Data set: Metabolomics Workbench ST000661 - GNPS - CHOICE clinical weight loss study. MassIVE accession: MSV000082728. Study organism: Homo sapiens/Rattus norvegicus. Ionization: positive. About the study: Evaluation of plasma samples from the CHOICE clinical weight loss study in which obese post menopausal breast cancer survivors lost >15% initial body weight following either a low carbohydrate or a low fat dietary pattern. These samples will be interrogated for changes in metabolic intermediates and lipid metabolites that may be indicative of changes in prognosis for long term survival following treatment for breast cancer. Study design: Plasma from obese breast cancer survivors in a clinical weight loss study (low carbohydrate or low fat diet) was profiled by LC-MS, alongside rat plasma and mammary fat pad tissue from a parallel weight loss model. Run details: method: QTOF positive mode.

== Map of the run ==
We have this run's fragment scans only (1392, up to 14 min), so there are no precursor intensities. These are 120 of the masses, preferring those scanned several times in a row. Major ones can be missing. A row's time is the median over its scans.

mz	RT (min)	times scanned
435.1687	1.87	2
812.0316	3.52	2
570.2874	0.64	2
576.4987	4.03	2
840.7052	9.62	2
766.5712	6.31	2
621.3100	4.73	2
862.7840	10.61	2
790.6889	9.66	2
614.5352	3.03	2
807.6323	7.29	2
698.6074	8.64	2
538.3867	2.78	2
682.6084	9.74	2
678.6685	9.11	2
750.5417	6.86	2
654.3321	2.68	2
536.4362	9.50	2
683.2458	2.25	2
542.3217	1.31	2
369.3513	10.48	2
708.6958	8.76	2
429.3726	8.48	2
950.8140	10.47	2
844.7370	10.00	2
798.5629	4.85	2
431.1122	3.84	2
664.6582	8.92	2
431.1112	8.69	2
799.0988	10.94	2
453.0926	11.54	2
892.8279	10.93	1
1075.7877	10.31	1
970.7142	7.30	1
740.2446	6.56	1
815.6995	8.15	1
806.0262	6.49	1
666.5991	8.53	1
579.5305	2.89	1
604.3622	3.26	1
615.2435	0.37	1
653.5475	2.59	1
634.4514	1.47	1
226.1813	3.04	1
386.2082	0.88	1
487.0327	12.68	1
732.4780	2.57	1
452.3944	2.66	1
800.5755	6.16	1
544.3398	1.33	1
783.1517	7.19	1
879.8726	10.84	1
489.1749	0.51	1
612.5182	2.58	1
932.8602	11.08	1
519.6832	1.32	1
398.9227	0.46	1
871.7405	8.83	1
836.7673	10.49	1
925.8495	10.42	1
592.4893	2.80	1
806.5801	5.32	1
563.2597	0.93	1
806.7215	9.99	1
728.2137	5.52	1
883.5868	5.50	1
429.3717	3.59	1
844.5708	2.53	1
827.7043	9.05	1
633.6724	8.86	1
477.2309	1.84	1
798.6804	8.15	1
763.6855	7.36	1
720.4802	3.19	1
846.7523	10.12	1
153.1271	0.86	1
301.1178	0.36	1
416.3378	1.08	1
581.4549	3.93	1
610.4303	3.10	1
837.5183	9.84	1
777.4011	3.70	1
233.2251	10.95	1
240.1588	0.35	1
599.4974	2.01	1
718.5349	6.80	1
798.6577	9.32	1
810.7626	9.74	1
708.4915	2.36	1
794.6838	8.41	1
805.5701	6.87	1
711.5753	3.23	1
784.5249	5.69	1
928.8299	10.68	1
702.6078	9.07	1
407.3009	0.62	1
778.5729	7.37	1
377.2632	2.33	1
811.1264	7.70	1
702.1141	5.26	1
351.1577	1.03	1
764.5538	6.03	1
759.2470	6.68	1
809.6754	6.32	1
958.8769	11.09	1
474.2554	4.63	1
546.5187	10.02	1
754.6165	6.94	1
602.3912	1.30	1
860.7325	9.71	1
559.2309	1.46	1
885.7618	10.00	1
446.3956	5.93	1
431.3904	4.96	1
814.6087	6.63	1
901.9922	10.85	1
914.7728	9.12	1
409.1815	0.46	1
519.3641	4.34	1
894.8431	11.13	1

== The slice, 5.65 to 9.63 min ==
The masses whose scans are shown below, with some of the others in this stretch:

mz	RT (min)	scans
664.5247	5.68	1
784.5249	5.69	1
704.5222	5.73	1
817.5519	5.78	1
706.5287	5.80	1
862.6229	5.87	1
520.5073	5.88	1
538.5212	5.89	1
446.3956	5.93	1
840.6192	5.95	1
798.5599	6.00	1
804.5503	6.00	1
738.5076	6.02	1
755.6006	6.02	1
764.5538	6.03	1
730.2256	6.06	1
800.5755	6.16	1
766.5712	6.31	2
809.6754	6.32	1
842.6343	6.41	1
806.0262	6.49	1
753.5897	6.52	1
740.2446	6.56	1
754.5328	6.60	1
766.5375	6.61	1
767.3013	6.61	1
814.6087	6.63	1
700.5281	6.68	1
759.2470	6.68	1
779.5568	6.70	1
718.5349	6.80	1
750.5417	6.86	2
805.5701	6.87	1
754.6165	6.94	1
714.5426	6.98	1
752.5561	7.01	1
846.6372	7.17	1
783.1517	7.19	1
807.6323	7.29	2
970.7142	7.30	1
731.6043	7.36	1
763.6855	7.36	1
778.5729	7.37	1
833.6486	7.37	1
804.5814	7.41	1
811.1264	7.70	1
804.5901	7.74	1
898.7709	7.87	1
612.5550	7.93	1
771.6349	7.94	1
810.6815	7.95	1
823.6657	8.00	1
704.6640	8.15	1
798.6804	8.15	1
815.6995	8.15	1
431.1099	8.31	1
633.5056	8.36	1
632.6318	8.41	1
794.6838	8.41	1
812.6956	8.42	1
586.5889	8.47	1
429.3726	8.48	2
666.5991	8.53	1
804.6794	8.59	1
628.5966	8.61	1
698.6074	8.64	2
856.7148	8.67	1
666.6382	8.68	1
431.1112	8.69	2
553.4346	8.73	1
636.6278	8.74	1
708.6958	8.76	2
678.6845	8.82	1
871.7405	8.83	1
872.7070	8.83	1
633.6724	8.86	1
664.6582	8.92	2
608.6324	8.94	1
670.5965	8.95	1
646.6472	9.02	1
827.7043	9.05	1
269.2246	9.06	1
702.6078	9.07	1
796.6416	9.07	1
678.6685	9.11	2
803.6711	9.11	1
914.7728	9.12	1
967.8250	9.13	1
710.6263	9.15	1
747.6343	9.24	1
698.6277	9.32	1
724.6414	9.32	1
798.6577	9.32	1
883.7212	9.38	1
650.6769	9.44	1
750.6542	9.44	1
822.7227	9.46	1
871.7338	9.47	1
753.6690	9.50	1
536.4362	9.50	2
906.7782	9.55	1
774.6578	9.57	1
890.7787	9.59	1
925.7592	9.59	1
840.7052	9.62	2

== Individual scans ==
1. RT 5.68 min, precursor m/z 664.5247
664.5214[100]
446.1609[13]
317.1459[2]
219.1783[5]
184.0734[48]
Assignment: Level 3: PC O-28:0 | C36H74NO7P | [M+H]+.
Annotated peaks: 184.0734 = C5H15NO4P+; 664.5214 = precursor

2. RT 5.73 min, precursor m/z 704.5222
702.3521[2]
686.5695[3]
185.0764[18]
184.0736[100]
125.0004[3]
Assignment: phosphatidylcholine; PC 30:1; C38H74NO8P; [M+H]+. Only the total of carbons and double bonds is known.
Annotated peaks: 184.0736 = C5H15NO4P+

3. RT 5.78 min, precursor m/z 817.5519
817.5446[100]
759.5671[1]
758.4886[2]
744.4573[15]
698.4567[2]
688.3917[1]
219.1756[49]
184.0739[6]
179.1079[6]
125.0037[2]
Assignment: Composition C48H73N4O7+; not identified further. Confidence 0.94. Class: Benzene and substituted derivatives.
Possible structures for C48H69N3O7 [M+NH4]+ (probability): 8% CC(C)(C)c1cc(Cn2c(=O)n(Cc3cc(C(C)(C)C)c(O)c(C(C)(C)C)c3)c(=O)n(Cc3cc(C(C)(C)C)c(O)c(C(C)(C)CO)c3)c2=O)cc(C(C)(C)C)c1O (in silico); 6% CC(C)(C)c1cc(Cn2c(=O)n(Cc3cc(C(C)(C)C)c(O)c(C(C)(C)C)c3)c(=O)n(Cc3cc(C(C)(C)C)c(O)c(C(C)(C)C)c3O)c2=O)cc(C(C)(C)C)c1O (in silico); 86% other
Annotated peaks: 179.1079 = C11H15O2+; 219.1756 = C15H23O+; 744.4573 = C44H62N3O7+ (C4H11N lost); 817.5446 = precursor

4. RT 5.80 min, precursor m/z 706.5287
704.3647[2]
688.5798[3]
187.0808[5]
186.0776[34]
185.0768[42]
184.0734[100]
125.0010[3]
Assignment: Probably PC 30:1, C38H74NO8P, as [M+H]+. The selected precursor is its M+2 isotope peak. Confidence 0.70.

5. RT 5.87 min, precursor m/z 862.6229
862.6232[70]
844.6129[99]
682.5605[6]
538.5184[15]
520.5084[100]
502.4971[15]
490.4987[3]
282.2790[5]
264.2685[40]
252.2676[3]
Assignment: Lipid Hex2Cer 18:1;O2/16:0 (C46H87NO13, [M+H]+), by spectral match. Belongs to dihexosylceramide.
Annotated peaks: 252.2676 = C17H34N+; 264.2685 = C18H34N+; 282.2790 = C18H36NO+; 490.4987 = C33H64NO+; 502.4971 = C34H64NO+; 520.5084 = C34H66NO2+; 538.5184 = C34H68NO3+; 682.5605 = C40H76NO7+; 862.6232 = precursor

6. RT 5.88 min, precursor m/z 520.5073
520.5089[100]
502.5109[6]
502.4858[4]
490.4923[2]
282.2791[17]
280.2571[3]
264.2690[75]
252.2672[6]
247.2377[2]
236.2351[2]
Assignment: Composition C34H66NO2+; not identified further. Confidence 1.00. Class: Sphingolipids.
Annotated peaks: 264.2690 = C18H34N+; 282.2791 = C18H36NO+; 520.5089 = precursor

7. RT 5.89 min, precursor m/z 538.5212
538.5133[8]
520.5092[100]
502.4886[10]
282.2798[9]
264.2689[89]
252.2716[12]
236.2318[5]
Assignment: ceramide; Cer 18:1;O2/16:0; C34H67NO3; [M+H]+. Double-bond positions are not determined.
Annotated peaks: 264.2689 = C18H34N+; 282.2798 = C18H36NO+; 520.5092 = C34H66NO2+ (H2O lost)

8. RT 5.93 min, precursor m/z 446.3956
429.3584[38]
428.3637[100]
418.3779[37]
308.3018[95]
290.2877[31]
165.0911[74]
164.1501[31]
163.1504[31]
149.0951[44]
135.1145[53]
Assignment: No confident match or formula.

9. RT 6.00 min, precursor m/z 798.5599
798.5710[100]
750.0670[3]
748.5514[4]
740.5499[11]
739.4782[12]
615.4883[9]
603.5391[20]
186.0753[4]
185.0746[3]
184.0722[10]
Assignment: A weak lead: PC 34:1;O, C42H82NO9P, [M+Na]+.

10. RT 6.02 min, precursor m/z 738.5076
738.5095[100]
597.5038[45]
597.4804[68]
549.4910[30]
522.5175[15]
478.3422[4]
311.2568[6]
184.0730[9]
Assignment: Ion formula probably C41H73NO8P+. Confidence 0.81. Class: Glycerophospholipids.
Annotated peaks: 184.0730 = C5H15NO4P+; 311.2568 = C19H35O3+; 738.5095 = precursor

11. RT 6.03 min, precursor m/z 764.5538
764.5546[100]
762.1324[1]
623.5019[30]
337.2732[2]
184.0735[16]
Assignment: Ion formula probably C42H80NNaO7P+. This spectrum alone may not be enough to confirm it. Confidence 0.50.

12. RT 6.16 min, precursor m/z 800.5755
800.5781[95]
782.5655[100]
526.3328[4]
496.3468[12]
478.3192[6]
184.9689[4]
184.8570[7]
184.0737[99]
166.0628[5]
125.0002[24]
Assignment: Ion formula probably C44H83NO9P+. Confidence 0.84. Class: Glycerophospholipids. A better scan would help confirm this.
Annotated peaks: 125.0002 = C2H6O4P+; 166.0628 = C5H13NO3P+; 184.0737 = C5H15NO4P+; 478.3192 = C27H44NO6+; 800.5781 = precursor

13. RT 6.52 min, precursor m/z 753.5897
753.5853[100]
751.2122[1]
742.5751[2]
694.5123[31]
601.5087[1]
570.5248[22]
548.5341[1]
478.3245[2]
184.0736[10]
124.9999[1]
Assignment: Probably SM 36:1;O2, C41H83N2O6P, as [M+Na]+. Confidence 0.88.
Annotated peaks: 694.5123 = C38H74NNaO6P+ (C3H9N lost); 753.5853 = precursor

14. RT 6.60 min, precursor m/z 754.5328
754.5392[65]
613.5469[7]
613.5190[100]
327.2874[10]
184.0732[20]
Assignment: Ion formula probably C40H78NNaO8P+. Confidence 0.72. Class: Glycerophospholipids.
Annotated peaks: 613.5190 = C38H70NaO4+; 754.5392 = precursor

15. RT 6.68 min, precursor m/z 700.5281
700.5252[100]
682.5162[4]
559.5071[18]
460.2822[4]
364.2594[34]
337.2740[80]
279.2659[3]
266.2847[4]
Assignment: Composition C39H75NO7P+; not identified further. Confidence 1.00. Class: Glycerophospholipids.
Annotated peaks: 266.2847 = C18H36N+; 337.2740 = C21H37O3+; 364.2594 = C22H36O4+•; 460.2822 = C23H43NO6P+; 559.5071 = C37H67O3+; 682.5162 = C39H73NO6P+ (H2O lost); 700.5252 = precursor

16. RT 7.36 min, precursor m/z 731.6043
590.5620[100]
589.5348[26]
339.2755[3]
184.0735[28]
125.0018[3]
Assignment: Candidate ion formulas, none certain: C41H84N2O6P+, score 0.43.

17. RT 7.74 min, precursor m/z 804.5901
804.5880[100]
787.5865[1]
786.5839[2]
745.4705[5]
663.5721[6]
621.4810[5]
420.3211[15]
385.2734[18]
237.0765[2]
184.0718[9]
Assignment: Composition C47H83NO7P+; not identified further.

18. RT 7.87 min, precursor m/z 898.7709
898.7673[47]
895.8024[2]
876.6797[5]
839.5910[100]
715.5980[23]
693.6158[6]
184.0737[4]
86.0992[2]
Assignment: Ion formula probably C57H102NO6+. The selected precursor is its M+2 isotope peak.

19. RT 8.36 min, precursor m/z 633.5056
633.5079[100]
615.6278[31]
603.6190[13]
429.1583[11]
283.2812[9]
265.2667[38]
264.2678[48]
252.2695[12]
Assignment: Composition C37H70NaO6+; not identified further. Another ion of the same compound would help confirm this.

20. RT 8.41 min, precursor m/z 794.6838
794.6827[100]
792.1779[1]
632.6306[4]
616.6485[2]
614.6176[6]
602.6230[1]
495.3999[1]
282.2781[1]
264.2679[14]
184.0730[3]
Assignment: Ion C48H92NO7+, likely [M+H-H2O]+ of C48H93NO8; structure open. Confidence 0.93. Class: Sphingolipids. A better scan would help confirm this.
Annotated peaks: 264.2679 = C18H34N+; 282.2781 = C18H36NO+; 602.6230 = C41H80NO+; 794.6827 = precursor

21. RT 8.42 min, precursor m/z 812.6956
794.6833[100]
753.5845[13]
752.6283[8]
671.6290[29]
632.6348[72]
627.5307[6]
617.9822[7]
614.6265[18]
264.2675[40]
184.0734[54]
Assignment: Appears at about the same time as scan 20, and together they fit one molecule, C48H93NO8, as [M+H-H2O]+ there and [M+H]+ here. [M+H]+ of HexCer 18:1;O2/24:0, C48H93NO8 (rule-based lipid annotation). Double-bond positions are not determined.
Annotated peaks: 264.2675 = C18H34N+; 614.6265 = C42H80NO+; 632.6348 = C42H82NO2+; 794.6833 = C48H92NO7+ (H2O lost)

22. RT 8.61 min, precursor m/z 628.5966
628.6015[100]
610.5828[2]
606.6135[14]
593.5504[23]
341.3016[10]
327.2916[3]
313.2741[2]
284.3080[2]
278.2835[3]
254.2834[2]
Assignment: Ion formula probably C40H79NNaO2+. Another ion of the same compound would help confirm this.

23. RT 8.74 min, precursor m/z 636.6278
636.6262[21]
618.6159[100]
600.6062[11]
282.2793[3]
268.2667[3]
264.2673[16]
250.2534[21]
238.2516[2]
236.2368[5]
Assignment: Ion C41H82NO3+, likely [M+H]+ of C41H81NO3; structure open. Confidence 0.98.
Annotated peaks: 236.2368 = C16H30N+; 250.2534 = C17H32N+; 600.6062 = C41H78NO+ (2 H2O lost); 618.6159 = C41H80NO2+ (H2O lost); 636.6262 = precursor

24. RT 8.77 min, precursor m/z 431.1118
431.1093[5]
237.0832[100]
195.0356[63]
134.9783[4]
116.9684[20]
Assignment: Candidate ion formulas, none certain: C21H18F3N4OS+, score 0.24.

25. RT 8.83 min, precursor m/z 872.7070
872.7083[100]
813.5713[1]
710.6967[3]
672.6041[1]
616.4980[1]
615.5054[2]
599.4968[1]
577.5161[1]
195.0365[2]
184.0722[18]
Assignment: PC 42:1, C50H98NO8P, [M+H]+; phosphatidylcholine by its class-specific fragments.
Annotated peaks: 672.6041 = C40H83NO4P+; 872.7083 = precursor

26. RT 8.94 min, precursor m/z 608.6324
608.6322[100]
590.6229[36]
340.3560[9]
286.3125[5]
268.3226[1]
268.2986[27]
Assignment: Ion C40H82NO2+, likely [M+H]+ of C40H81NO2; structure open. Confidence 1.00. Class: Fatty Acyls.
Annotated peaks: 286.3125 = C18H40NO+; 340.3560 = C22H46NO+; 590.6229 = C40H80NO+ (H2O lost); 608.6322 = precursor

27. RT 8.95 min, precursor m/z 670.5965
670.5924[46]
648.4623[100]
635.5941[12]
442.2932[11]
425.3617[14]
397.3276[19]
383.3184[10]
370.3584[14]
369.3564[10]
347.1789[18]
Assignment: Ion formula probably C40H80NO6+.

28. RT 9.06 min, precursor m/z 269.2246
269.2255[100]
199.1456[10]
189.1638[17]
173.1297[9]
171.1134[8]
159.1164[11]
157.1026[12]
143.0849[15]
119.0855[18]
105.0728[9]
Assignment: Composition C20H29+; not identified further. A better scan would help confirm this.

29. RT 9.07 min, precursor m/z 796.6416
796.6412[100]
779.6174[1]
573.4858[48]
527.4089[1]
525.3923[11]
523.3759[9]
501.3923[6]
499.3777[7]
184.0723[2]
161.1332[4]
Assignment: Ion formula probably C50H86NO6+.
Annotated peaks: 161.1332 = C12H17+; 499.3777 = C32H51O4+; 501.3923 = C32H53O4+; 523.3759 = C34H51O4+; 525.3923 = C34H53O4+; 573.4858 = C37H65O4+; 796.6412 = precursor

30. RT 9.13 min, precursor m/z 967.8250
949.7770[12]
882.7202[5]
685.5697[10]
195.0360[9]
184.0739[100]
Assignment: Tentatively CCCCCCCCC=CCCCCCC(=O)OC(C=CCCCCCCCCCCCC)C(COP(=O)([O-])OCC[N+](C)(C)C)NC(=O)CCCCCCCCCCCCCCCCCC or a related isomer (C57H111N2O7P, [M+H]+). Confidence 0.51.
Annotated peaks: 184.0739 = C5H15NO4P+

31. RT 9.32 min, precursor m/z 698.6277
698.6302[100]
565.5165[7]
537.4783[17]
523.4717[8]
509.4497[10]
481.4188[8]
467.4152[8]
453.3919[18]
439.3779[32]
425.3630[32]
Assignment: Composition C42H84NO6+; not identified further. Confidence 1.00. Class: Glycerolipids.
Annotated peaks: 425.3630 = C26H49O4+; 439.3779 = C27H51O4+; 453.3919 = C28H53O4+; 523.4717 = C33H63O4+; 565.5165 = C36H69O4+; 698.6302 = precursor

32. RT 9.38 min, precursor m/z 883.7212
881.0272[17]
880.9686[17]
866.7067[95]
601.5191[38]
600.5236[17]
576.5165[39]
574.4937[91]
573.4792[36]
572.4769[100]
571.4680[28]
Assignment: Ion formula probably C55H96NO7+. The selected precursor is its M+1 isotope peak.

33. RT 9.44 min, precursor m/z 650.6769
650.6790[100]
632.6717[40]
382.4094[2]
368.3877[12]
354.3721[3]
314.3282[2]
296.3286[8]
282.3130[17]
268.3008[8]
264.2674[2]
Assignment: Ion C43H88NO2+, likely [M+H]+ of C43H87NO2; structure open. Confidence 0.94.
Possible structures for C43H87NO2 [M+H]+ (probability): 8% CCCCCCCCCCCCCCCCCCCCCCCC(=O)NC(CC)C(O)CCCCCCCCCCCCCCC (in silico); 7% CCCCCCCCCCCCCCCCCCCCCCCC(=O)NC(C)C(O)CCCCCCCCCCCCCCCC (in silico); 85% other
Annotated peaks: 264.2674 = C18H34N+; 268.3008 = C18H38N+; 354.3721 = C23H48NO+; 368.3877 = C24H50NO+; 632.6717 = C43H86NO+ (H2O lost); 650.6790 = precursor

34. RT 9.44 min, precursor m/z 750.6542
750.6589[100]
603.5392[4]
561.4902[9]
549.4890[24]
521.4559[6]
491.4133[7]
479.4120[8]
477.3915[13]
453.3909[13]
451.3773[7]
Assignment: Ion C46H88NO6+, likely [M+NH4]+ of C46H84O6; structure open. Confidence 0.93. Class: Glycerolipids.
Annotated peaks: 451.3773 = C28H51O4+; 479.4120 = C30H55O4+; 521.4559 = C33H61O4+; 549.4890 = C35H65O4+; 561.4902 = C36H65O4+; 750.6589 = precursor

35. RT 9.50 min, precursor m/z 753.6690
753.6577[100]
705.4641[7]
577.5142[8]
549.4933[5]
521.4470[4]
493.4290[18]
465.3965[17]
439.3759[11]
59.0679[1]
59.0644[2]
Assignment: Ion formula probably C45H89N2O6+. Another ion of the same compound would help confirm this.

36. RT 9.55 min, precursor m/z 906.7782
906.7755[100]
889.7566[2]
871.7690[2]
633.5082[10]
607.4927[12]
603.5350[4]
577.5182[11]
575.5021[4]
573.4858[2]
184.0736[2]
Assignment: Ion formula probably C55H104NO8+.
Annotated peaks: 573.4858 = C37H65O4+; 575.5021 = C37H67O4+; 577.5182 = C37H69O4+; 603.5350 = C39H71O4+; 607.4927 = C37H67O6+; 633.5082 = C39H69O6+; 906.7755 = precursor

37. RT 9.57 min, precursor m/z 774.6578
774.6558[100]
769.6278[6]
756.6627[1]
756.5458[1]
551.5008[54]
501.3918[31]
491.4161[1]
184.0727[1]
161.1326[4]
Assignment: Ion formula probably C46H89NNaO6+. Another ion of the same compound would help confirm this. Confidence 0.84.
Annotated peaks: 161.1326 = C12H17+; 501.3918 = C30H54NaO4+; 551.5008 = C33H68NaO4+; 774.6558 = precursor

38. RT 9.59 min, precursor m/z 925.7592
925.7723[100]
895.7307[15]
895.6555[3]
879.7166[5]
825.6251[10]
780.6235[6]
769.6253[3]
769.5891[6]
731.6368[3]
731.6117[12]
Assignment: Composition C57H101N2O7+; not identified further. Another ion of the same compound would help confirm this. Confidence 0.96.
Annotated peaks: 731.6368 = C50H83O3+; 769.5891 = C47H79NO7+•; 769.6253 = C48H83NO6+•; 780.6235 = C50H84O6+•; 879.7166 = C55H95N2O6+ (C2H6O lost); 895.7307 = C56H97NO7+•; 925.7723 = precursor

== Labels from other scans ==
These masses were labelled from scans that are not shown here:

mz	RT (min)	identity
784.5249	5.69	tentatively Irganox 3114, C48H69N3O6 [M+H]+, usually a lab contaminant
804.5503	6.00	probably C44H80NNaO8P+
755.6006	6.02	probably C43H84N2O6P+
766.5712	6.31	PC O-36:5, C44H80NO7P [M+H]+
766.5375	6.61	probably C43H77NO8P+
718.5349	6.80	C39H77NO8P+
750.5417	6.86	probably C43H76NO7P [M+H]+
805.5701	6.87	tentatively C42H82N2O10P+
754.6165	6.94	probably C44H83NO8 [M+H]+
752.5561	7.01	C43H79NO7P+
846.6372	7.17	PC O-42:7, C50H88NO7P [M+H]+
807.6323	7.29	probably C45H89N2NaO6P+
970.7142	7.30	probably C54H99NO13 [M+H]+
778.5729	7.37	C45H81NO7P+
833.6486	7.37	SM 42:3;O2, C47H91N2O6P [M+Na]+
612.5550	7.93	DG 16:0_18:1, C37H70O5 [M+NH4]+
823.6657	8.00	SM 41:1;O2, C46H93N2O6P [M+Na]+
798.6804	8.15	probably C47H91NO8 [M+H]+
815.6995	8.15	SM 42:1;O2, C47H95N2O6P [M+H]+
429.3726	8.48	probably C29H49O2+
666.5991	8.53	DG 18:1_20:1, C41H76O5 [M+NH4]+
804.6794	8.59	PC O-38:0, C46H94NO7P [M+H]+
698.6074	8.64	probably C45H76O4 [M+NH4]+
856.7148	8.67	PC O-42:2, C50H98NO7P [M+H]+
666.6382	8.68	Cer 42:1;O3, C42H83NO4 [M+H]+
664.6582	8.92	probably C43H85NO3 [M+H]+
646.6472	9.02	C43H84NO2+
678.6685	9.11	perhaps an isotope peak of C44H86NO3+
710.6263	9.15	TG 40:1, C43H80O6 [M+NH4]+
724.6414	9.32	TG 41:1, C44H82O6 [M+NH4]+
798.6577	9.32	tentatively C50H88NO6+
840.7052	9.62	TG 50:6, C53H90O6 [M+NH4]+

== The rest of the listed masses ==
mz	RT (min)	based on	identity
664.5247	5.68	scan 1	PC O-28:0, C36H74NO7P [M+H]+
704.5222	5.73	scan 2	PC 30:1, C38H74NO8P [M+H]+
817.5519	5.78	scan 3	C48H73N4O7+
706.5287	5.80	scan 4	perhaps an isotope peak of C38H75NO8P+
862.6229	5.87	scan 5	putatively Hex2Cer 18:1;O2/16:0, C46H87NO13 [M+H]+
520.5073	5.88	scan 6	C34H66NO2+
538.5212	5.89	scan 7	Cer 18:1;O2/16:0, C34H67NO3 [M+H]+
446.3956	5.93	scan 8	not assigned
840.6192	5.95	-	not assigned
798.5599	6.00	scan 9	tentatively PC 34:1;O, C42H82NO9P [M+Na]+
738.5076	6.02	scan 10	tentatively C41H73NO8P+
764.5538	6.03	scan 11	tentatively C42H80NNaO7P+
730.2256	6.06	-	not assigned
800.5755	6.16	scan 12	tentatively C44H83NO9P+
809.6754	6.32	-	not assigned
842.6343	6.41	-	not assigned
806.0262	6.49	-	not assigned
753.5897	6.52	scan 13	likely SM 36:1;O2, C41H83N2O6P [M+Na]+
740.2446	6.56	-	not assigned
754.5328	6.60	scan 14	tentatively C40H78NNaO8P+
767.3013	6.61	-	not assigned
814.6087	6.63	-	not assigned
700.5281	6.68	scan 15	C39H75NO7P+
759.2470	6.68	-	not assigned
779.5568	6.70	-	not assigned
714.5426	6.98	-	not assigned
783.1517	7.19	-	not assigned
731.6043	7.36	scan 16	not assigned
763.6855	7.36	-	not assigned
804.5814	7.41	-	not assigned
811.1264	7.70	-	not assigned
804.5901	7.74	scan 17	probably C47H83NO7P+
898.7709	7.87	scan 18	perhaps an isotope peak of C57H102NO6+
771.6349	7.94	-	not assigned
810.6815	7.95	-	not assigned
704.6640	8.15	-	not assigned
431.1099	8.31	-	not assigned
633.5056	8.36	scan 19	probably C37H70NaO6+
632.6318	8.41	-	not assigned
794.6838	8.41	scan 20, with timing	probably [M+H-H2O]+ of the molecule that gives 812.6956 (HexCer 18:1;O2/24:0)
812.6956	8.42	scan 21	HexCer 18:1;O2/24:0, C48H93NO8 [M+H]+
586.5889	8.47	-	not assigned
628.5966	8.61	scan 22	tentatively C40H79NNaO2+
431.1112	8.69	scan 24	not assigned
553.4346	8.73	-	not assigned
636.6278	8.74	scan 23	probably C41H81NO3 [M+H]+
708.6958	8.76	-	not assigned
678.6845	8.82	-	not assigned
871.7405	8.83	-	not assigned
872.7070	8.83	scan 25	PC 42:1, C50H98NO8P [M+H]+
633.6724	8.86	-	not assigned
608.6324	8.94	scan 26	probably C40H81NO2 [M+H]+
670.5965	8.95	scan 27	tentatively C40H80NO6+
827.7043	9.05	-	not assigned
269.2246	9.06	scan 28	probably C20H29+
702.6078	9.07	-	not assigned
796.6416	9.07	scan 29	tentatively C50H86NO6+
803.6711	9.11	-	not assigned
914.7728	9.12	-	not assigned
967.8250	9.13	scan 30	tentatively CCCCCCCCC=CCCCCCC(=O)OC(C=CCCCCCCCCCCCC)C(COP(=O)([O-])OCC[N+](C)(C)C)NC(=O)CCCCCCCCCCCCCCCCCC or an isomer, C57H111N2O7P [M+H]+
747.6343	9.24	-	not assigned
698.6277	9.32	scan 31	C42H84NO6+
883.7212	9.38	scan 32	perhaps an isotope peak of C55H96NO7+
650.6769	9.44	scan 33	probably C43H87NO2 [M+H]+
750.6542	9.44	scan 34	probably C46H84O6 [M+NH4]+
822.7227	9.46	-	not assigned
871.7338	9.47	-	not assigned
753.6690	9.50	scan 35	tentatively C45H89N2O6+
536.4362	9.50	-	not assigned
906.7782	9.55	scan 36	tentatively C55H104NO8+
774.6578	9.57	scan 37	tentatively C46H89NNaO6+
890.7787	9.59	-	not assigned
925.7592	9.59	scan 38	probably C57H101N2O7+

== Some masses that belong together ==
- At 8.42 min, 2 masses probably come from one molecule, HexCer 18:1;O2/24:0 (C48H93NO8): 812.6956 [M+H]+ and 794.6838 [M+H-H2O]+.